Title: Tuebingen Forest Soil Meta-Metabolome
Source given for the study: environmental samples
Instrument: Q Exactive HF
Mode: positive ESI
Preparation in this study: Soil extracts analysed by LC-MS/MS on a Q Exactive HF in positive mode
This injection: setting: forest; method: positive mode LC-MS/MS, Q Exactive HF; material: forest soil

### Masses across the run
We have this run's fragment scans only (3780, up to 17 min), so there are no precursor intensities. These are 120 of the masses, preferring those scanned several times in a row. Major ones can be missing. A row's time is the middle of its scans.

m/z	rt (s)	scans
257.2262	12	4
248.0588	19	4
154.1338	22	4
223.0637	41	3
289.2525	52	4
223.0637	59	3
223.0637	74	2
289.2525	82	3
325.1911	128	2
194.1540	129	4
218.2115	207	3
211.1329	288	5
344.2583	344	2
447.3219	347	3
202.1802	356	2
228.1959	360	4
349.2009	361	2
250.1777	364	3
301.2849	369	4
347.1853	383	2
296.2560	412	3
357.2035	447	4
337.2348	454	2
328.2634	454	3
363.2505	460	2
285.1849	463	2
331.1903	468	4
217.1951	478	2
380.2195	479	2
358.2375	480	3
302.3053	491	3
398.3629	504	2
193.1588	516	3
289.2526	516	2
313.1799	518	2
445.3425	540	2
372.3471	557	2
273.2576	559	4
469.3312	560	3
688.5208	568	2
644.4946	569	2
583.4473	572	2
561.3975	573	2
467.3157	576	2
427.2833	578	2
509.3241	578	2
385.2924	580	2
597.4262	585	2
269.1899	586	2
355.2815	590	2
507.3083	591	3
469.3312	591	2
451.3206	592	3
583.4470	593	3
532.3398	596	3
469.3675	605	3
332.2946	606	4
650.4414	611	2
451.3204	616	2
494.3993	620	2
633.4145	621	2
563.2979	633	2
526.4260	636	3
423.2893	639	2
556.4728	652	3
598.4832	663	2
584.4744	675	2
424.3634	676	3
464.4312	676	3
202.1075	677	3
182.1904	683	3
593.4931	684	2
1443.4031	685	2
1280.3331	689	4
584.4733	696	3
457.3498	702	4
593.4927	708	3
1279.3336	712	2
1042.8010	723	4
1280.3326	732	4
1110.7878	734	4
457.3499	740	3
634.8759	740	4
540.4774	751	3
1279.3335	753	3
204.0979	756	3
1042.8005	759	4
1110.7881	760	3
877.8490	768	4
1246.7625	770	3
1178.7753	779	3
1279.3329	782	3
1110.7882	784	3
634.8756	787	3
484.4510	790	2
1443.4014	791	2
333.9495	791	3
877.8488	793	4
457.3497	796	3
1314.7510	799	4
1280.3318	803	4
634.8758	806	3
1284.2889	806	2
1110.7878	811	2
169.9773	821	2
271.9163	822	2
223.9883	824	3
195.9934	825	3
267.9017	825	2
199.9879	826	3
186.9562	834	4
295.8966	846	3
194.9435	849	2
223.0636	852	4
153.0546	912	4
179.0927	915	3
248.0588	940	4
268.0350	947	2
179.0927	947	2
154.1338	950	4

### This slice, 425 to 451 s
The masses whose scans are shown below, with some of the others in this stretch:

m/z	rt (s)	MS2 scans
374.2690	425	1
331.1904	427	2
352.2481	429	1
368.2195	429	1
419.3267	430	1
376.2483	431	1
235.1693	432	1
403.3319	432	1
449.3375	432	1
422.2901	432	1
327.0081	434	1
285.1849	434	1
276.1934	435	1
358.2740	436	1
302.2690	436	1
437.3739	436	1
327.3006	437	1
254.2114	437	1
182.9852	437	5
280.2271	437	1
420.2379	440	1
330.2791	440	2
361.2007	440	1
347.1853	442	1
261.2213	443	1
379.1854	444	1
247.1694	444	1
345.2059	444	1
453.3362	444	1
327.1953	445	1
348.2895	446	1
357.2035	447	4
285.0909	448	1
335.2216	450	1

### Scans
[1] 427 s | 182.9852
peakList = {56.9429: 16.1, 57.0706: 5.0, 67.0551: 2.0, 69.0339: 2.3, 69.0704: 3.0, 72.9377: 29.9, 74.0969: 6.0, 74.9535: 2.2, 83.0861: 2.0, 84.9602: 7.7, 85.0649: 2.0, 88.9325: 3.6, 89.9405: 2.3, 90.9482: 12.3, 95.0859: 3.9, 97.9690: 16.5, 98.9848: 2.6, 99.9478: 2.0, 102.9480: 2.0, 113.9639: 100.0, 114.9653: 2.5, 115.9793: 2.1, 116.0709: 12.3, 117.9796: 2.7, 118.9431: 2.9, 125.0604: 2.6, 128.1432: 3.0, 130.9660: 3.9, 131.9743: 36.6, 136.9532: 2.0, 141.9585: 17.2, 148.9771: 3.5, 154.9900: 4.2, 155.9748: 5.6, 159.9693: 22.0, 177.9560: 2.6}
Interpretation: Reads as inorganic or metal-containing ion. Estimated probability 0.80.

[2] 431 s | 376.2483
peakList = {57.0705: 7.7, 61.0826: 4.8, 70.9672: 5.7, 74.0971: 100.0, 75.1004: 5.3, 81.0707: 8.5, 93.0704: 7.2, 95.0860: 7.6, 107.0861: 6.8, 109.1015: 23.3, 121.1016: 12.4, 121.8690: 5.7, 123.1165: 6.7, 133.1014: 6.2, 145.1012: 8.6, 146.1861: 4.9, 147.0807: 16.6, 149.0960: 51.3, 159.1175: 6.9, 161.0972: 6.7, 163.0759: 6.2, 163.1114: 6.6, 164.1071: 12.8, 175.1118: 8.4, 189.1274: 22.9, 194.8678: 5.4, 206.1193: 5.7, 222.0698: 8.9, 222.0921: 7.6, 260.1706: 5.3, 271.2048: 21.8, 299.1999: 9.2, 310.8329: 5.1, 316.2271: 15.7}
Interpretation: Ion formula probably C22H34NO4+. Estimated probability 0.83.
Peaks: 316.2271: C20H30NO2+ | 189.1274: C13H17O+ | 175.1118: C12H15O+ | 164.1071: C10H14NO+ | 163.1114: C11H15O+ | 163.0759: C10H11O2+ | 161.0972: C11H13O+ | 159.1175: C12H15+ | 149.0960: C10H13O+ | 147.0807: C10H11O+ | 145.1012: C11H13+ | 123.1165: C9H15+ | 109.1015: C8H13+ | 107.0861: C8H11+ | 95.0860: C7H11+ | 93.0704: C7H9+ | 81.0707: C6H9+ | 57.0705: C4H9+

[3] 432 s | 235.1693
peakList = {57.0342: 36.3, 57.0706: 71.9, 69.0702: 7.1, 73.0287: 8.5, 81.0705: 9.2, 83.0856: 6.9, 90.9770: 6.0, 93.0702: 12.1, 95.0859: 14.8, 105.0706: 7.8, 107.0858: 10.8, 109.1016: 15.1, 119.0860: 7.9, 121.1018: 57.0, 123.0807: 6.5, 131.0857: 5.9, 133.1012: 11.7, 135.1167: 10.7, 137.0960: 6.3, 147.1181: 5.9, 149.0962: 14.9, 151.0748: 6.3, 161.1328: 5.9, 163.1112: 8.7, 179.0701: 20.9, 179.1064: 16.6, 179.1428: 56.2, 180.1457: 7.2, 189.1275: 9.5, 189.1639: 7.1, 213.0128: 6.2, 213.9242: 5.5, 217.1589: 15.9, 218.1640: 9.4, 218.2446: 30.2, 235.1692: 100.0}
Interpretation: Likely formula C15H22O2 ([M+H]+, ion C15H23O2+). Estimated probability 0.86.
Peaks: 235.1692: C15H23O2+ precursor | 217.1589: C15H21O+ | 189.1639: C14H21+ | 189.1275: C13H17O+ | 179.1428: C12H19O+ | 179.1064: C11H15O2+ | 163.1112: C11H15O+ | 161.1328: C12H17+ | 151.0748: C9H11O2+ | 149.0962: C10H13O+ | 137.0960: C9H13O+ | 135.1167: C10H15+ | 131.0857: C10H11+ | 123.0807: C8H11O+ | 119.0860: C9H11+ | 109.1016: C8H13+ | 107.0858: C8H11+ | 105.0706: C8H9+ | 95.0859: C7H11+ | 93.0702: C7H9+ | 83.0856: C6H11+ | 81.0705: C6H9+ | 73.0287: C3H5O2+ | 69.0702: C5H9+ | 57.0706: C4H9+ | 57.0342: C3H5O+

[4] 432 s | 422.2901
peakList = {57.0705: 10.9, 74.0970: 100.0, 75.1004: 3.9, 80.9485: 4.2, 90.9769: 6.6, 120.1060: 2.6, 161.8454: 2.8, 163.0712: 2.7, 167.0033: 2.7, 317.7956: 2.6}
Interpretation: Ion formula probably C24H40NO5+. A better scan would help confirm this. Estimated probability 0.88.
Peaks: 57.0705: C4H9+

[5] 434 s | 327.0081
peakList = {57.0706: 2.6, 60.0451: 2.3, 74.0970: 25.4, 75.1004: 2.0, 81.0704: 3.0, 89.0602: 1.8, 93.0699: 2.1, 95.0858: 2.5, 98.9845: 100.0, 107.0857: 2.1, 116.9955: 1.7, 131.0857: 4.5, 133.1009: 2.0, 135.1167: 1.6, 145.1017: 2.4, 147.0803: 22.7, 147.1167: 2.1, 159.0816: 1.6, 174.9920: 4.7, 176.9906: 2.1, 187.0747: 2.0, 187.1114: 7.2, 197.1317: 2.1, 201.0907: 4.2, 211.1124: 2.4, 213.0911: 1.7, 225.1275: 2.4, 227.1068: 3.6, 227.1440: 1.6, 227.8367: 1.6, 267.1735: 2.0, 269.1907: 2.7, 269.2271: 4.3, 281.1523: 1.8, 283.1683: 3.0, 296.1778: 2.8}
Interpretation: Likely formula C9H18Cl3O4P ([M+H]+, ion C9H19Cl3O4P+).

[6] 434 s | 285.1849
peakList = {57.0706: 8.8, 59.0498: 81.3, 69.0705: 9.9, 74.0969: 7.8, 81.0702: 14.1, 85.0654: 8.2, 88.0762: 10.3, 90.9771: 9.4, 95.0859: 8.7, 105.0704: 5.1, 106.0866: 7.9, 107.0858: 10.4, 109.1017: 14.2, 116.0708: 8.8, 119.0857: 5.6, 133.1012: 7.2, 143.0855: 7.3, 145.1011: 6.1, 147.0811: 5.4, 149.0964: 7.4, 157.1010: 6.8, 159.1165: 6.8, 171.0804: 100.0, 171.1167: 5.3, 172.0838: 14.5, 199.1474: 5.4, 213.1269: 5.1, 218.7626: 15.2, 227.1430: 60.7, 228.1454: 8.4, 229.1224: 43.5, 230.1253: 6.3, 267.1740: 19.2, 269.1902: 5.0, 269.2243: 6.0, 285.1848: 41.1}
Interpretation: Ion formula C19H25O2+; adduct and structure open. Estimated probability 1.00.
Peaks: 285.1848: C19H25O2+ precursor | 267.1740: C19H23O+ | 229.1224: C15H17O2+ | 227.1430: C16H19O+ | 213.1269: C15H17O+ | 199.1474: C15H19+ | 171.1167: C13H15+ | 171.0804: C12H11O+ | 159.1165: C12H15+ | 157.1010: C12H13+ | 149.0964: C10H13O+ | 147.0811: C10H11O+ | 145.1011: C11H13+ | 143.0855: C11H11+ | 119.0857: C9H11+ | 109.1017: C8H13+ | 107.0858: C8H11+ | 105.0704: C8H9+ | 95.0859: C7H11+ | 85.0654: C5H9O+ | 81.0702: C6H9+ | 69.0705: C5H9+ | 59.0498: C3H7O+ | 57.0706: C4H9+

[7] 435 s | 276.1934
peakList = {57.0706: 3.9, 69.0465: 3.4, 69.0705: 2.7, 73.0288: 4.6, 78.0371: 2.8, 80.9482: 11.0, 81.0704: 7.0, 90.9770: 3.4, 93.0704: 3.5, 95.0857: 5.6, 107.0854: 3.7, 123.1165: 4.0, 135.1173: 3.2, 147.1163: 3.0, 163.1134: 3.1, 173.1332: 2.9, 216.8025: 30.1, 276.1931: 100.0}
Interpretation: Ion formula C15H27NNaO2+; adduct and structure open. Another ion of the same compound would help confirm this.

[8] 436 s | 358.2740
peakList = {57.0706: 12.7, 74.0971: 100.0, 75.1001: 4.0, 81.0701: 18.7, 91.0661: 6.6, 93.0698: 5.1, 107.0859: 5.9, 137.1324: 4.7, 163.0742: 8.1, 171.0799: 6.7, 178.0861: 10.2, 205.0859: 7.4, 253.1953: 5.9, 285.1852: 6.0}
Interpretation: Ion formula C23H36NO2+; adduct and structure open. A better scan would help confirm this. Estimated probability 0.95.
Peaks: 285.1852: C19H25O2+ | 253.1953: C19H25+ | 178.0861: C10H12NO2+ | 171.0799: C12H11O+ | 137.1324: C10H17+ | 107.0859: C8H11+ | 93.0698: C7H9+ | 81.0701: C6H9+ | 74.0971: C4H12N+ | 57.0706: C4H9+

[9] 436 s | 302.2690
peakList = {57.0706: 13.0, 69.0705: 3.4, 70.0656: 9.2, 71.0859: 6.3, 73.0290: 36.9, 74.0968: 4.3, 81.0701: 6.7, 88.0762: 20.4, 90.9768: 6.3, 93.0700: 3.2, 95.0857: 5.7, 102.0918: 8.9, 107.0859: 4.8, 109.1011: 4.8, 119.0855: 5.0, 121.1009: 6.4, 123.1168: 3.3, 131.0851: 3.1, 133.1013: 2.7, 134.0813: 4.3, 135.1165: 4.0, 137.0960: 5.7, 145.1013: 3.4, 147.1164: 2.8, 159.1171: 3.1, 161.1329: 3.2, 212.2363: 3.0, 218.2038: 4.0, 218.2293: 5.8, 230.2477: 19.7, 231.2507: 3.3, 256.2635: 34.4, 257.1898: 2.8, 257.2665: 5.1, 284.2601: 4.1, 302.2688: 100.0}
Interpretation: Likely formula C17H35NO3 ([M+H]+, ion C17H36NO3+). Estimated probability 0.71.
Peaks: 302.2688: C17H36NO3+ precursor | 256.2635: C16H34NO+ | 230.2477: C14H32NO+ | 218.2038: C16H26+• | 161.1329: C12H17+ | 159.1171: C12H15+ | 147.1164: C11H15+ | 145.1013: C11H13+ | 137.0960: C9H13O+ | 135.1165: C10H15+ | 134.0813: C5H12NO3+ | 131.0851: C10H11+ | 123.1168: C9H15+ | 119.0855: C9H11+ | 109.1011: C8H13+ | 107.0859: C8H11+ | 102.0918: C5H12NO+ | 95.0857: C7H11+ | 93.0700: C7H9+ | 88.0762: C4H10NO+ | 81.0701: C6H9+ | 74.0968: C4H12N+ | 73.0290: C3H5O2+ | 71.0859: C5H11+ | 70.0656: C4H8N+ | 69.0705: C5H9+ | 57.0706: C4H9+

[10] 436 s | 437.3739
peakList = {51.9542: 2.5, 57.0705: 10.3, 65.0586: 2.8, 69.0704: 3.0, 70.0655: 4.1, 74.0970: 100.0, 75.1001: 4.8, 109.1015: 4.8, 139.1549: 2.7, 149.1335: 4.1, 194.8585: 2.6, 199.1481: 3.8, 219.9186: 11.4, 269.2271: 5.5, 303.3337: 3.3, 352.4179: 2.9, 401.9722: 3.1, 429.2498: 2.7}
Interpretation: Ion formula probably C26H49N2O3+. Another ion of the same compound would help confirm this. Estimated probability 0.89.
Peaks: 149.1335: C11H17+ | 109.1015: C8H13+ | 74.0970: C4H12N+ | 70.0655: C4H8N+ | 57.0705: C4H9+

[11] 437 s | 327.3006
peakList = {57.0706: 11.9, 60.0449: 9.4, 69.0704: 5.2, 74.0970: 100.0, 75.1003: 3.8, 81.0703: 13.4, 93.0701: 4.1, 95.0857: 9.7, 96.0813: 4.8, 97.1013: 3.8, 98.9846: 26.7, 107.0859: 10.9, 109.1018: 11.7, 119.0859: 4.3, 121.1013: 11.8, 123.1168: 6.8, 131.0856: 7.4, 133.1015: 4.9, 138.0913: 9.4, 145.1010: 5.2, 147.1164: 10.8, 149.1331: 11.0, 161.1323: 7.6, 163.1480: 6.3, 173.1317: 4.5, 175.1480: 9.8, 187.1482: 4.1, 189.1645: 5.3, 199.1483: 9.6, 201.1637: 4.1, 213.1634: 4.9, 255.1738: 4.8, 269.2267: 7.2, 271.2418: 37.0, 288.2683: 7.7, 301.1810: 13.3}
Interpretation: Ion formula C19H39N2O2+; adduct and structure open. A better scan would help confirm this. Estimated probability 0.97.
Peaks: 175.1480: C13H19+ | 163.1480: C12H19+ | 161.1323: C12H17+ | 149.1331: C11H17+ | 147.1164: C11H15+ | 145.1010: C11H13+ | 138.0913: C8H12NO+ | 131.0856: C10H11+ | 123.1168: C9H15+ | 119.0859: C9H11+ | 109.1018: C8H13+ | 107.0859: C8H11+ | 96.0813: C6H10N+ | 95.0857: C7H11+ | 93.0701: C7H9+ | 81.0703: C6H9+ | 74.0970: C4H12N+ | 69.0704: C5H9+ | 60.0449: C2H6NO+ | 57.0706: C4H9+

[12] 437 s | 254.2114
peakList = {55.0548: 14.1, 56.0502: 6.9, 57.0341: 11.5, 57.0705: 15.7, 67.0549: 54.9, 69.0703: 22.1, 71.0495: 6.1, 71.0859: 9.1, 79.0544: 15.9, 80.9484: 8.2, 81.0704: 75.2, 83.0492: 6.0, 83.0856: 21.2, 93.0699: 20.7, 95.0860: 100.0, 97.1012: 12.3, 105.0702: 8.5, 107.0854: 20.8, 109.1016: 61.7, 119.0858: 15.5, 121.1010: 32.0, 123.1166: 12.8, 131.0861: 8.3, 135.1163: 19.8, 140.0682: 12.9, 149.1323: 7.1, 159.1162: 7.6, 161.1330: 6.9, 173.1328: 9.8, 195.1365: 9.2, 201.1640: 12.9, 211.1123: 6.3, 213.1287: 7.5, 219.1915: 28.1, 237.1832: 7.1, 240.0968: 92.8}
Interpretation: Ion formula C15H28NO2+; adduct and structure open. Estimated probability 1.00.
Peaks: 201.1640: C15H21+ | 173.1328: C13H17+ | 161.1330: C12H17+ | 159.1162: C12H15+ | 149.1323: C11H17+ | 135.1163: C10H15+ | 131.0861: C10H11+ | 123.1166: C9H15+ | 119.0858: C9H11+ | 109.1016: C8H13+ | 107.0854: C8H11+ | 105.0702: C8H9+ | 97.1012: C7H13+ | 95.0860: C7H11+ | 93.0699: C7H9+ | 83.0856: C6H11+ | 83.0492: C5H7O+ | 81.0704: C6H9+ | 79.0544: C6H7+ | 71.0859: C5H11+ | 71.0495: C4H7O+ | 69.0703: C5H9+ | 67.0549: C5H7+ | 57.0705: C4H9+ | 57.0341: C3H5O+ | 55.0548: C4H7+

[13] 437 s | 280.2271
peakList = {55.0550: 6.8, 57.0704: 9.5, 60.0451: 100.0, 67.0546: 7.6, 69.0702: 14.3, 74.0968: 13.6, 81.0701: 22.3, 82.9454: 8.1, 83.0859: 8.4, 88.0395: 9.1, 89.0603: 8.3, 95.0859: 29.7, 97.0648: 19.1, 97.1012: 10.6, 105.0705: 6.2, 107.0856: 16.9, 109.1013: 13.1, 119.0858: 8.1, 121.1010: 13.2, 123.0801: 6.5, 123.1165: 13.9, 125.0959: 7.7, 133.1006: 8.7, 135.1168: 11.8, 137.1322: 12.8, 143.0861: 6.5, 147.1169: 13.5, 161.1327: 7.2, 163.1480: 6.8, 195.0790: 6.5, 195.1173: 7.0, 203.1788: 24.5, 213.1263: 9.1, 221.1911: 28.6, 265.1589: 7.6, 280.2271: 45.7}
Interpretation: Ion formula C17H30NO2+; adduct and structure open. Estimated probability 0.99.
Peaks: 280.2271: C17H30NO2+ precursor | 221.1911: C15H25O+ | 203.1788: C15H23+ | 163.1480: C12H19+ | 161.1327: C12H17+ | 147.1169: C11H15+ | 143.0861: C11H11+ | 137.1322: C10H17+ | 135.1168: C10H15+ | 125.0959: C8H13O+ | 123.1165: C9H15+ | 123.0801: C8H11O+ | 119.0858: C9H11+ | 109.1013: C8H13+ | 107.0856: C8H11+ | 105.0705: C8H9+ | 97.1012: C7H13+ | 97.0648: C6H9O+ | 95.0859: C7H11+ | 88.0395: C3H6NO2+ | 83.0859: C6H11+ | 81.0701: C6H9+ | 74.0968: C4H12N+ | 69.0702: C5H9+ | 67.0546: C5H7+ | 60.0451: C2H6NO+ | 57.0704: C4H9+ | 55.0550: C4H7+

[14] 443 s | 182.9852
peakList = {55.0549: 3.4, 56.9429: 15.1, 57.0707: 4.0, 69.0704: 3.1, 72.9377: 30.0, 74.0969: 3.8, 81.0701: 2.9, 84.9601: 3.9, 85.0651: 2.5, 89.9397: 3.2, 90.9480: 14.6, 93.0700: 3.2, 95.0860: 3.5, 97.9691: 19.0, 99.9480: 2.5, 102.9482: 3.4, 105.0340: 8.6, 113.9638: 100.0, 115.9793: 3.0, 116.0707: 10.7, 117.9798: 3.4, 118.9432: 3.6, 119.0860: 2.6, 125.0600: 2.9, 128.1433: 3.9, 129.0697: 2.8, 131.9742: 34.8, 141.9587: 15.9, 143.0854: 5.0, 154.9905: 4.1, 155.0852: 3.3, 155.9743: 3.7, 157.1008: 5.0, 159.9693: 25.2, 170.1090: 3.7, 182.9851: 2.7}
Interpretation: Reads as inorganic or metal-containing ion. Estimated probability 0.80.

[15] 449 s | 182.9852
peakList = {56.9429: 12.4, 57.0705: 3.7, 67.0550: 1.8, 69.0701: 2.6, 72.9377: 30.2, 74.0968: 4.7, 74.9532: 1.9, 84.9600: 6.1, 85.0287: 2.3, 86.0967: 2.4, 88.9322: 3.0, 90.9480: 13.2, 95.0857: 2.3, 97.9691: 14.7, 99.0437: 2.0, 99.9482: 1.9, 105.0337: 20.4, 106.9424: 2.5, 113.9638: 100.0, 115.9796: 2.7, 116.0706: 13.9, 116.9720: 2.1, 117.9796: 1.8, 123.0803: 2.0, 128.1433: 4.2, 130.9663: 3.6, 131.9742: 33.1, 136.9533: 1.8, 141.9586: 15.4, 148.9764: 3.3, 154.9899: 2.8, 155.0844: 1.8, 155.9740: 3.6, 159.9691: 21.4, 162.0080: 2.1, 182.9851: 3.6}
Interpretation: Reads as inorganic or metal-containing ion. Estimated probability 0.80.

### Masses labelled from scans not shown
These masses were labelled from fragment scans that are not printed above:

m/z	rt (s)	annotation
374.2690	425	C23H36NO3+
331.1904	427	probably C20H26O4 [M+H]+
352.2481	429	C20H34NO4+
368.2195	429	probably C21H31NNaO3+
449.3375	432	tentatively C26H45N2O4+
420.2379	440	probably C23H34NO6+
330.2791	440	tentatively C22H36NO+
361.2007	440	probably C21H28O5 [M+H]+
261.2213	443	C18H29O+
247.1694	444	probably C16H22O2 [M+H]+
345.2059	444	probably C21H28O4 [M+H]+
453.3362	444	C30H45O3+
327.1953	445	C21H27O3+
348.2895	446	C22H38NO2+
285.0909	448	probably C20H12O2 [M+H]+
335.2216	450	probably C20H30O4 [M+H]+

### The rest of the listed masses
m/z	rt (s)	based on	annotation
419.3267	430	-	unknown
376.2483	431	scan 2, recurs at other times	tentatively C22H34NO4+ (perhaps background, or a peak's tail)
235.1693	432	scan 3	probably C15H22O2 [M+H]+
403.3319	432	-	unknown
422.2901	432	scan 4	tentatively C24H40NO5+
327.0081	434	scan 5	probably C9H18Cl3O4P [M+H]+
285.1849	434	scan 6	C19H25O2+
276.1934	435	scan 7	probably C15H27NNaO2+
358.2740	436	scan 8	probably C23H36NO2+
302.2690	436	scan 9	probably C17H35NO3 [M+H]+
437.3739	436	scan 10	tentatively C26H49N2O3+
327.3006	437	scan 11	probably C19H39N2O2+
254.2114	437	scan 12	C15H28NO2+
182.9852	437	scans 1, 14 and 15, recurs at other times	probably an inorganic or metal-containing ion (perhaps background, or a peak's tail)
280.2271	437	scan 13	C17H30NO2+
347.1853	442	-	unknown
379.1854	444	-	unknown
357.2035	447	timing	probably [M+Na]+ of the molecule that gives 335.2216 (C20H30O4)

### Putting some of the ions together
- At 450 s, 2 masses probably come from one molecule, C20H30O4: 335.2216 [M+H]+ and 357.2035 [M+Na]+.